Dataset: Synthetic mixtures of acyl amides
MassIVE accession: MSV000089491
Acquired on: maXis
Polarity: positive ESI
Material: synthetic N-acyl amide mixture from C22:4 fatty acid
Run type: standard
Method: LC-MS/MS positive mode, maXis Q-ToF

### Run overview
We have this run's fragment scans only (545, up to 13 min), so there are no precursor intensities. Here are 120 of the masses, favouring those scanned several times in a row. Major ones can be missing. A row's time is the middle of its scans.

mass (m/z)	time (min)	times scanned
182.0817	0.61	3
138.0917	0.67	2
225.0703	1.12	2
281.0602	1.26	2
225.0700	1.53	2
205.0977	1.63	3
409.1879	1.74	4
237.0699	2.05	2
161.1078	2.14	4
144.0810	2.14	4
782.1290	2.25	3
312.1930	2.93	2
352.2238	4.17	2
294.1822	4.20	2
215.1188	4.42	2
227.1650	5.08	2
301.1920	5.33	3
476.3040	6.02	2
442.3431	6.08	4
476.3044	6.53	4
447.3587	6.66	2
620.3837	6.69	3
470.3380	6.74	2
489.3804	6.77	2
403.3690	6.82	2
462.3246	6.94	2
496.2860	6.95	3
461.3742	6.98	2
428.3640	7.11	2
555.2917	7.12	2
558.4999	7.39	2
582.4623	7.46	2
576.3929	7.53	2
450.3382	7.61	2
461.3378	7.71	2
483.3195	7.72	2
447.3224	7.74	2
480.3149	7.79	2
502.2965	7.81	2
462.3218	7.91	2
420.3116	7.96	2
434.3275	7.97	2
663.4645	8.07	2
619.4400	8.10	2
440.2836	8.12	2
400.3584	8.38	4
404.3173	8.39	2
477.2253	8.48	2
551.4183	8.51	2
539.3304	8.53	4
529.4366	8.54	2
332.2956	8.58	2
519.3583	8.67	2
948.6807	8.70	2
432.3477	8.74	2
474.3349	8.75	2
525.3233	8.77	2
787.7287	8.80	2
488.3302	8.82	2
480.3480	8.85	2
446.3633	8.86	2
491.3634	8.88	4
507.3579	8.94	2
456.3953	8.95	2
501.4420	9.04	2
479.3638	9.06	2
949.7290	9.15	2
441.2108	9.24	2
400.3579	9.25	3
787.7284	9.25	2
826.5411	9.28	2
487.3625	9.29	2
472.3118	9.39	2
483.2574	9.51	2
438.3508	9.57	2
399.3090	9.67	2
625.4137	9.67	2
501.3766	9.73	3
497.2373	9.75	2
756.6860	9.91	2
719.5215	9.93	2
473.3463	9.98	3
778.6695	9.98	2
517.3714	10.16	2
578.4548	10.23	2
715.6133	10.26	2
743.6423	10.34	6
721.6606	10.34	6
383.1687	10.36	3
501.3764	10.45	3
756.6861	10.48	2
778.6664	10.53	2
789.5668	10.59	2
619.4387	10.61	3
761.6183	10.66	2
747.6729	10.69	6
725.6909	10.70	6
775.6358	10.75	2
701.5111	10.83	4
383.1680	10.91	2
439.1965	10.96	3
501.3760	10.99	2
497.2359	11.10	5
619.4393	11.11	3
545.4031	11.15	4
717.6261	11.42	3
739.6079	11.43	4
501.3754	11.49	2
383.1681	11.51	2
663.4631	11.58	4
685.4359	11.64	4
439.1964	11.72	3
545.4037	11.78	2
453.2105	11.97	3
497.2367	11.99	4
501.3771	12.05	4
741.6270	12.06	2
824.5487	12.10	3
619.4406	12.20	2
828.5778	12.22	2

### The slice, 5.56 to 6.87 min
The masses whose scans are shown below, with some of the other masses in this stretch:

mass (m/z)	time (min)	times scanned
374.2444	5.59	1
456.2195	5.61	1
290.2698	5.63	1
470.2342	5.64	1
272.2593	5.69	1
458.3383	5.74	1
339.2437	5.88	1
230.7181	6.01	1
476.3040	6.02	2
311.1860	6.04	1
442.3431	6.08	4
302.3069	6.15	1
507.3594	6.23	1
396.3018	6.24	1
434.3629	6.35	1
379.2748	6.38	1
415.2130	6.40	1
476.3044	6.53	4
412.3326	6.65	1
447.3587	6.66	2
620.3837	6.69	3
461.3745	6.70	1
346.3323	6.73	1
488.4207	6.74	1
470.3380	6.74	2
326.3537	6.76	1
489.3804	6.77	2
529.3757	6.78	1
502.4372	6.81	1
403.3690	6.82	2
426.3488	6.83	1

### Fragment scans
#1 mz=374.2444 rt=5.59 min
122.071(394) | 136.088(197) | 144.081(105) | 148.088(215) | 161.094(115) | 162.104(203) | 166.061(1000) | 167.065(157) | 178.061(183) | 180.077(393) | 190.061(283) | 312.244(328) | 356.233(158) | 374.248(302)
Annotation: Small ions: 144.081 C10H10N+.

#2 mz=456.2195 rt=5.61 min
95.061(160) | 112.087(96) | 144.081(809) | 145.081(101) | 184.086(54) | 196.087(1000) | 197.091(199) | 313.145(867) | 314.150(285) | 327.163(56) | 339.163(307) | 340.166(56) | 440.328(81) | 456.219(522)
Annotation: Small ions: 144.081 C10H10N+, 112.087 C5H10N3+, 95.061 C5H7N2+.

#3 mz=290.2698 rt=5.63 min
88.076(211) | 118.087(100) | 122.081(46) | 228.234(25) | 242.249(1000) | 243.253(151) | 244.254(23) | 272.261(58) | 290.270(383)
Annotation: Likely formula C16H35NO3 ([M+H]+, ion C16H36NO3+). (p = 0.81). Class: Organonitrogen compounds.
Candidates for C16H35NO3 [M+H]+, with the chance of each: N,N-bis(2-hydroxyethyl)dodecan-1-amine oxide, CCCCCCCCCCCC[N+]([O-])(CCO)CCO 0.46 | something else 0.54
Fragment ions: 88.076: C4H10NO+ | 118.087: C5H12NO2+ (loss of C11H24O) | 122.081: C4H12NO3+ (loss of C12H24) | 242.249: C15H32NO+ (loss of CH4O2) | 290.270: C16H36NO3+ precursor

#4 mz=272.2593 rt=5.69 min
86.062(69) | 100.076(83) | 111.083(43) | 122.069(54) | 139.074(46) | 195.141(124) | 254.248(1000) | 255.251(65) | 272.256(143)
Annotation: Ion formula C16H34NO2+; adduct and structure open. Another ion of the same compound would help confirm this. (p = 0.91).
Fragment ions: 100.076: C5H10NO+ (loss of C11H24O) | 254.248: C16H32NO+ (loss of H2O) | 272.256: C16H34NO2+ precursor

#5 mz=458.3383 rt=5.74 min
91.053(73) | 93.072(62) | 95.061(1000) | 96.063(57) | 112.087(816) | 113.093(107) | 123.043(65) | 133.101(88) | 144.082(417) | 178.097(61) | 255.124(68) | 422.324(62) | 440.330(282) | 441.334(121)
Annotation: Ion formula C27H44N3O3+; adduct and structure open. (p = 0.98).
Fragment ions: 95.061: C5H7N2+ | 112.087: C5H10N3+ | 133.101: C10H13+ | 144.082: C10H10N+ | 440.330: C27H42N3O2+ (loss of H2O)

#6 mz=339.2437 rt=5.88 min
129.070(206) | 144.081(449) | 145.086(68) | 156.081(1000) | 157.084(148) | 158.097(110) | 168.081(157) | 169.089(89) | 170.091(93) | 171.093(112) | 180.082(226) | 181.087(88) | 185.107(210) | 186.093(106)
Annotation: Likely formula C22H30N2O ([M+H]+, ion C22H31N2O+). (p = 0.77).
Fragment ions: 129.070: C10H9+ | 144.081: C10H10N+ (loss of C12H21NO) | 156.081: C11H10N+ (loss of C11H21NO) | 158.097: C11H12N+ (loss of C11H19NO) | 168.081: C12H10N+ (loss of C10H21NO) | 171.093: C11H11N2+ (loss of C11H20O) | 185.107: C12H13N2+ (loss of C10H18O)

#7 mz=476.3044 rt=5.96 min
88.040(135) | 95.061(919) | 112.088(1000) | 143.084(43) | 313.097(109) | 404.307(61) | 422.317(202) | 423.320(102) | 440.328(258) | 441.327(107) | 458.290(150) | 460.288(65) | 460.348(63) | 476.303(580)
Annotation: Formula candidates: C27H43ClN3O2+, score 0.19. Neutral losses: HCl to 440.328. Small ions: 95.061 C5H7N2+, 88.040 C3H6NO2+.

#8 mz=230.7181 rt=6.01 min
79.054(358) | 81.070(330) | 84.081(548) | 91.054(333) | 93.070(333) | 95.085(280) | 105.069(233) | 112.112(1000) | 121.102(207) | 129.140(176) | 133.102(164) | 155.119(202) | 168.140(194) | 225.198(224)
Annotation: No confident match or formula.

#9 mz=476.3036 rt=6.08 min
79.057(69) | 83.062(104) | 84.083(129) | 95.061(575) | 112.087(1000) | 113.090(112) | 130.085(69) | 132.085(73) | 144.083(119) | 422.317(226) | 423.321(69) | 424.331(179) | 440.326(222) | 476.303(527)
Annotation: Neutral losses: HCl to 440.326. Small ions: 95.061 C5H7N2+.

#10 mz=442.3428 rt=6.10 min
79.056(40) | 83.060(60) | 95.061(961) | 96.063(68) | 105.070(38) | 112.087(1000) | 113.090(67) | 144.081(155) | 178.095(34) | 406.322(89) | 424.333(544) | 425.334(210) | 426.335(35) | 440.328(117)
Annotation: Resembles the [M+H]+ spectrum of *NCCc1ncc[nH]1 with * = one 20:4 acyl chain (m/z 398.3166); the precursor differs by +C2H4O. So [M+H]+ of C27H43N3O2. The link is tentative.
Fragment ions: 83.060: C4H7N2+ | 95.061: C5H7N2+ | 105.070: C8H9+ | 112.087: C5H10N3+ | 424.333: C27H42N3O+ (loss of H2O)

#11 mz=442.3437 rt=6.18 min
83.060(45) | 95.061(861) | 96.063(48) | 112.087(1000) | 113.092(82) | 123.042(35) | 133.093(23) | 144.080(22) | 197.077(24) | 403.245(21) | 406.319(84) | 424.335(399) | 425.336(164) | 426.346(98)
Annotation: Likely formula C27H43N3O2 ([M+H]+, ion C27H44N3O2+). (p = 0.78).
Candidates for C27H43N3O2 [M+H]+, with the chance of each: CCCCCC(O)C=CC1CC2CC(C2)C1CC=CCCCC(=O)NCCc1cnc[nH]1 (in silico) 0.15 | something else 0.85
Fragment ions: 83.060: C4H7N2+ | 95.061: C5H7N2+ | 112.087: C5H10N3+ | 424.335: C27H42N3O+ (loss of H2O)

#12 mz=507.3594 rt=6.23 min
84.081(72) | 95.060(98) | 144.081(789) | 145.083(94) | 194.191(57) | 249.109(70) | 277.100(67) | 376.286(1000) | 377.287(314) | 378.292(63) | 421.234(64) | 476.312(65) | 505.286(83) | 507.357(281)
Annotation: Small ions: 144.081 C10H10N+, 95.060 C5H7N2+, 84.081 C5H10N+.

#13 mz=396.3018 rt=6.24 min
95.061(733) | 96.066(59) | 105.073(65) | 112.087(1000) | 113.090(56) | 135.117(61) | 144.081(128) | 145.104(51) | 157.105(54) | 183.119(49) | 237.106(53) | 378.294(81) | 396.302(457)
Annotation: Ion formula C25H38N3O+; adduct and structure open. (p = 1.00). Class: Fatty Acyls.
Fragment ions: 95.061: C5H7N2+ | 112.087: C5H10N3+ | 135.117: C10H15+ | 144.081: C10H10N+ | 396.302: C25H38N3O+ precursor

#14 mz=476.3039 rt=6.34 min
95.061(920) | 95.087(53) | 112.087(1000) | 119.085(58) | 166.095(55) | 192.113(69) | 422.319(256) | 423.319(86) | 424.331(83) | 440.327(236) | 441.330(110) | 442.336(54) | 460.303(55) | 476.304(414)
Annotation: Formula candidates: C27H43ClN3O2+, score 0.25. Neutral losses: HCl to 440.327. Small ions: 112.087 C5H10N3+, 95.061 C5H7N2+.

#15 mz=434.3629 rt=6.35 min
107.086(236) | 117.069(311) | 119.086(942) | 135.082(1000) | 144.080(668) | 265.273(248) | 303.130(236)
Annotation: Best ion formula, uncertain: C27H48NO3+. (p = 0.66).
Fragment ions: 107.086: C8H11+ | 119.086: C9H11+ | 144.080: C10H10N+

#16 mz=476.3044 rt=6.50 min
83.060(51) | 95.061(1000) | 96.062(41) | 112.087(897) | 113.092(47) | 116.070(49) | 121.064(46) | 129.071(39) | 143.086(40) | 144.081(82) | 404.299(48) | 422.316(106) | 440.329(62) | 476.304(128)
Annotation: Small ions: 144.081 C10H10N+, 112.087 C5H10N3+, 95.061 C5H7N2+, 83.060 C4H7N2+.

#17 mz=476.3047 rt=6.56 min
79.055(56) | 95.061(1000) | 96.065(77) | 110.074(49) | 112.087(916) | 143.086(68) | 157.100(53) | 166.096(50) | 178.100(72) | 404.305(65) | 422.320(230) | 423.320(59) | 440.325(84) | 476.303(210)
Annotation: Small ions: 143.086 C11H11+, 112.087 C5H10N3+, 95.061 C5H7N2+, 79.055 C6H7+.

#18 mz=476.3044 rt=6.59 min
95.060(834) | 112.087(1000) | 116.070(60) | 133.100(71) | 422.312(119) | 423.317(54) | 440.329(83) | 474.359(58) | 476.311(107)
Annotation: Small ions: 112.087 C5H10N3+, 95.060 C5H7N2+.

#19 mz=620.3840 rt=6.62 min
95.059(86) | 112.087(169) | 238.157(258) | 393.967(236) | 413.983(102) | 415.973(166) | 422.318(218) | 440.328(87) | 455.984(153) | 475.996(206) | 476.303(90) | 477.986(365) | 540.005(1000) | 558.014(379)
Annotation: Small ions: 112.087 C5H10N3+.

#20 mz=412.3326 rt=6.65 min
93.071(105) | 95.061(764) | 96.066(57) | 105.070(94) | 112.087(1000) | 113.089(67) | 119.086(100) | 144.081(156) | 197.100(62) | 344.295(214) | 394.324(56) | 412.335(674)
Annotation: Likely formula C26H41N3O ([M+H]+, ion C26H42N3O+). (p = 0.88). Class: Fatty Acyls.
Candidates for C26H41N3O [M+H]+, with the chance of each: O=C(CCCCCCCCCCCCCCc1ccccc1)NCCc1cnc[nH]1 (in silico) 0.12 | something else 0.88
Fragment ions: 93.071: C7H9+ | 95.061: C5H7N2+ | 105.070: C8H9+ | 112.087: C5H10N3+ | 119.086: C9H11+ | 144.081: C10H10N+ | 344.295: C23H38NO+ (loss of C3H4N2) | 394.324: C26H40N3+ (loss of H2O) | 412.335: C26H42N3O+ precursor

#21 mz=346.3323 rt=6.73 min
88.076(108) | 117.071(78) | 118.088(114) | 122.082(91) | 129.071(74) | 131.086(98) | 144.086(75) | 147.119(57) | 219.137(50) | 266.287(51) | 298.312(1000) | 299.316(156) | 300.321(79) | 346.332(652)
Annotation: Ion formula C20H44NO3+; adduct and structure open. (p = 1.00). Class: Organonitrogen compounds.
Candidates for C20H44NO3 [M]+, with the chance of each: CCCCCCCCCCCCCCCC[N+](O)(CCO)CCO (in silico) 0.18 | something else 0.82
Fragment ions: 88.076: C4H10NO+ | 122.082: C4H12NO3+ | 298.312: C19H40NO+ (loss of CH4O2) | 346.332: C20H44NO3+ precursor

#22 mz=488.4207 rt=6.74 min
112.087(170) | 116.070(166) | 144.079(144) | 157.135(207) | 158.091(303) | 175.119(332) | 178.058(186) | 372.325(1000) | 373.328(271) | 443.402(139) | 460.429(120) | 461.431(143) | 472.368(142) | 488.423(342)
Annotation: Small ions: 112.087 C5H10N3+.

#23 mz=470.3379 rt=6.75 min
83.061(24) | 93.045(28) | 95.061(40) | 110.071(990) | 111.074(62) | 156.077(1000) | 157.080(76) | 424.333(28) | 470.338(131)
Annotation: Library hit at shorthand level: *NC(Cc1ncc[nH]1)C(=O)O with * = one 22:4 acyl chain | C28H43N3O3 | [M+H]+.
Fragment ions: 83.061: C4H7N2+ | 93.045: C5H5N2+ | 95.061: C5H7N2+ | 110.071: C5H8N3+ | 156.077: C6H10N3O2+ | 424.333: C27H42N3O+ (loss of CH2O2) | 470.338: C28H44N3O3+ precursor

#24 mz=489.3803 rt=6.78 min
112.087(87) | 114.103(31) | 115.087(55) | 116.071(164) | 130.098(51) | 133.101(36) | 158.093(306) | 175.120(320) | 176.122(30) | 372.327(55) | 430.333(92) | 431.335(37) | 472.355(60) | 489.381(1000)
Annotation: Likely formula C28H48N4O3 ([M+H]+, ion C28H49N4O3+). (p = 0.97). Class: Carboxylic acids and derivatives.
Fragment ions: 112.087: C5H10N3+ | 114.103: C5H12N3+ | 115.087: C5H11N2O+ | 116.071: C5H10NO2+ | 130.098: C5H12N3O+ | 133.101: C10H13+ | 158.093: C6H12N3O2+ | 175.120: C6H15N4O2+ | 372.327: C25H42NO+ (loss of C3H7N3O2) | 430.333: C27H44NO3+ (loss of CH5N3) | 472.355: C28H46N3O3+ (loss of NH3) | 489.381: C28H49N4O3+ precursor

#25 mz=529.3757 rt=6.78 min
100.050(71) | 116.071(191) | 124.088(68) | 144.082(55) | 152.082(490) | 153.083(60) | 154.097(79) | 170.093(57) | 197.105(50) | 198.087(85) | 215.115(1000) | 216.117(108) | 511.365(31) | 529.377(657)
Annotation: Best ion formula, uncertain: C30H49N4O4+. (p = 0.78).
Fragment ions: 100.050: C3H6N3O+ | 116.071: C5H10NO2+ | 124.088: C6H10N3+ | 144.082: C10H10N+ | 152.082: C7H10N3O+ | 170.093: C7H12N3O2+ | 197.105: C8H13N4O2+ | 215.115: C8H15N4O3+ | 529.377: C30H49N4O4+ precursor

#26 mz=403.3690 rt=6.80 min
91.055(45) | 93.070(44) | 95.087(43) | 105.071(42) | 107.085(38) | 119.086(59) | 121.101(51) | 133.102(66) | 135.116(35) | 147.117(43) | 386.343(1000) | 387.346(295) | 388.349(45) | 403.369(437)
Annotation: A weak lead: FA 22:4 amide of putrescine, C26H46N2O, [M+H]+. (p = 0.77).
Fragment ions: 91.055: C7H7+ | 93.070: C7H9+ | 95.087: C7H11+ | 105.071: C8H9+ | 119.086: C9H11+ | 121.101: C9H13+ | 133.102: C10H13+ | 147.117: C11H15+ | 386.343: C26H44NO+ (loss of NH3) | 403.369: C26H47N2O+ precursor

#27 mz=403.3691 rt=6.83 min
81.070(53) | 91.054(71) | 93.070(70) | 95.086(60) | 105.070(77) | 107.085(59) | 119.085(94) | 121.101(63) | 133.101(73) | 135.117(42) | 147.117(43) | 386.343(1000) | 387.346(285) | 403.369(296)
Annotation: A weak lead: FA 22:4 amide of putrescine, C26H46N2O, [M+H]+. (p = 0.77).
Fragment ions: 81.070: C6H9+ | 91.054: C7H7+ | 93.070: C7H9+ | 95.086: C7H11+ | 105.070: C8H9+ | 107.085: C8H11+ | 119.085: C9H11+ | 121.101: C9H13+ | 133.101: C10H13+ | 135.117: C10H15+ | 147.117: C11H15+ | 386.343: C26H44NO+ (loss of NH3) | 403.369: C26H47N2O+ precursor

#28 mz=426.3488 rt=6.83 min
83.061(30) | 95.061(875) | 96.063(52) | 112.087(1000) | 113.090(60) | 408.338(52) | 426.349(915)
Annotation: Ion formula C27H44N3O+; adduct and structure open. (p = 1.00). Class: Fatty Acyls.
Fragment ions: 95.061: C5H7N2+ | 112.087: C5H10N3+ | 408.338: C27H42N3+ (loss of H2O) | 426.349: C27H44N3O+ precursor

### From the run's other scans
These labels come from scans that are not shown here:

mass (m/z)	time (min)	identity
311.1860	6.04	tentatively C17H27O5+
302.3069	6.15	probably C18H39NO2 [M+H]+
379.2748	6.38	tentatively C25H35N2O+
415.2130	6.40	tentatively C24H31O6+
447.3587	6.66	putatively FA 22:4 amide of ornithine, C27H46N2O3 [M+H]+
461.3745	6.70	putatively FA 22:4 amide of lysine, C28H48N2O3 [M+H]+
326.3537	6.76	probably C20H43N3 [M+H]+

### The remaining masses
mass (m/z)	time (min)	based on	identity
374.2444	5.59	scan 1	no label
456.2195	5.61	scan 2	no label
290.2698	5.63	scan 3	probably C16H35NO3 [M+H]+
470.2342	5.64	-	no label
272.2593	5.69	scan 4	probably C16H34NO2+
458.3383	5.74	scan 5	C27H44N3O3+
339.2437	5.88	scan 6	probably C22H30N2O [M+H]+
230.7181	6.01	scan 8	no label
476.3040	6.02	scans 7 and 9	no label
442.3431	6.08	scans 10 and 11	probably C27H43N3O2 [M+H]+
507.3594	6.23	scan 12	no label
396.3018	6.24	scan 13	C25H38N3O+
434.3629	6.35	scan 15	tentatively C27H48NO3+
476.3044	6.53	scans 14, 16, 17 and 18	no label
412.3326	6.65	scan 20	probably C26H41N3O [M+H]+
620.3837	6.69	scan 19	no label
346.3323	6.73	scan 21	C20H44NO3+
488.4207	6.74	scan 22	no label
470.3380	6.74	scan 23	probably C28H43N3O3 [M+H]+
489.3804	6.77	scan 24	probably C28H48N4O3 [M+H]+
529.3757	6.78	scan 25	tentatively C30H49N4O4+
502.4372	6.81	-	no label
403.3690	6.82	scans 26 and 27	tentatively FA 22:4 amide of putrescine, C26H46N2O [M+H]+
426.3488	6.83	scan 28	C27H44N3O+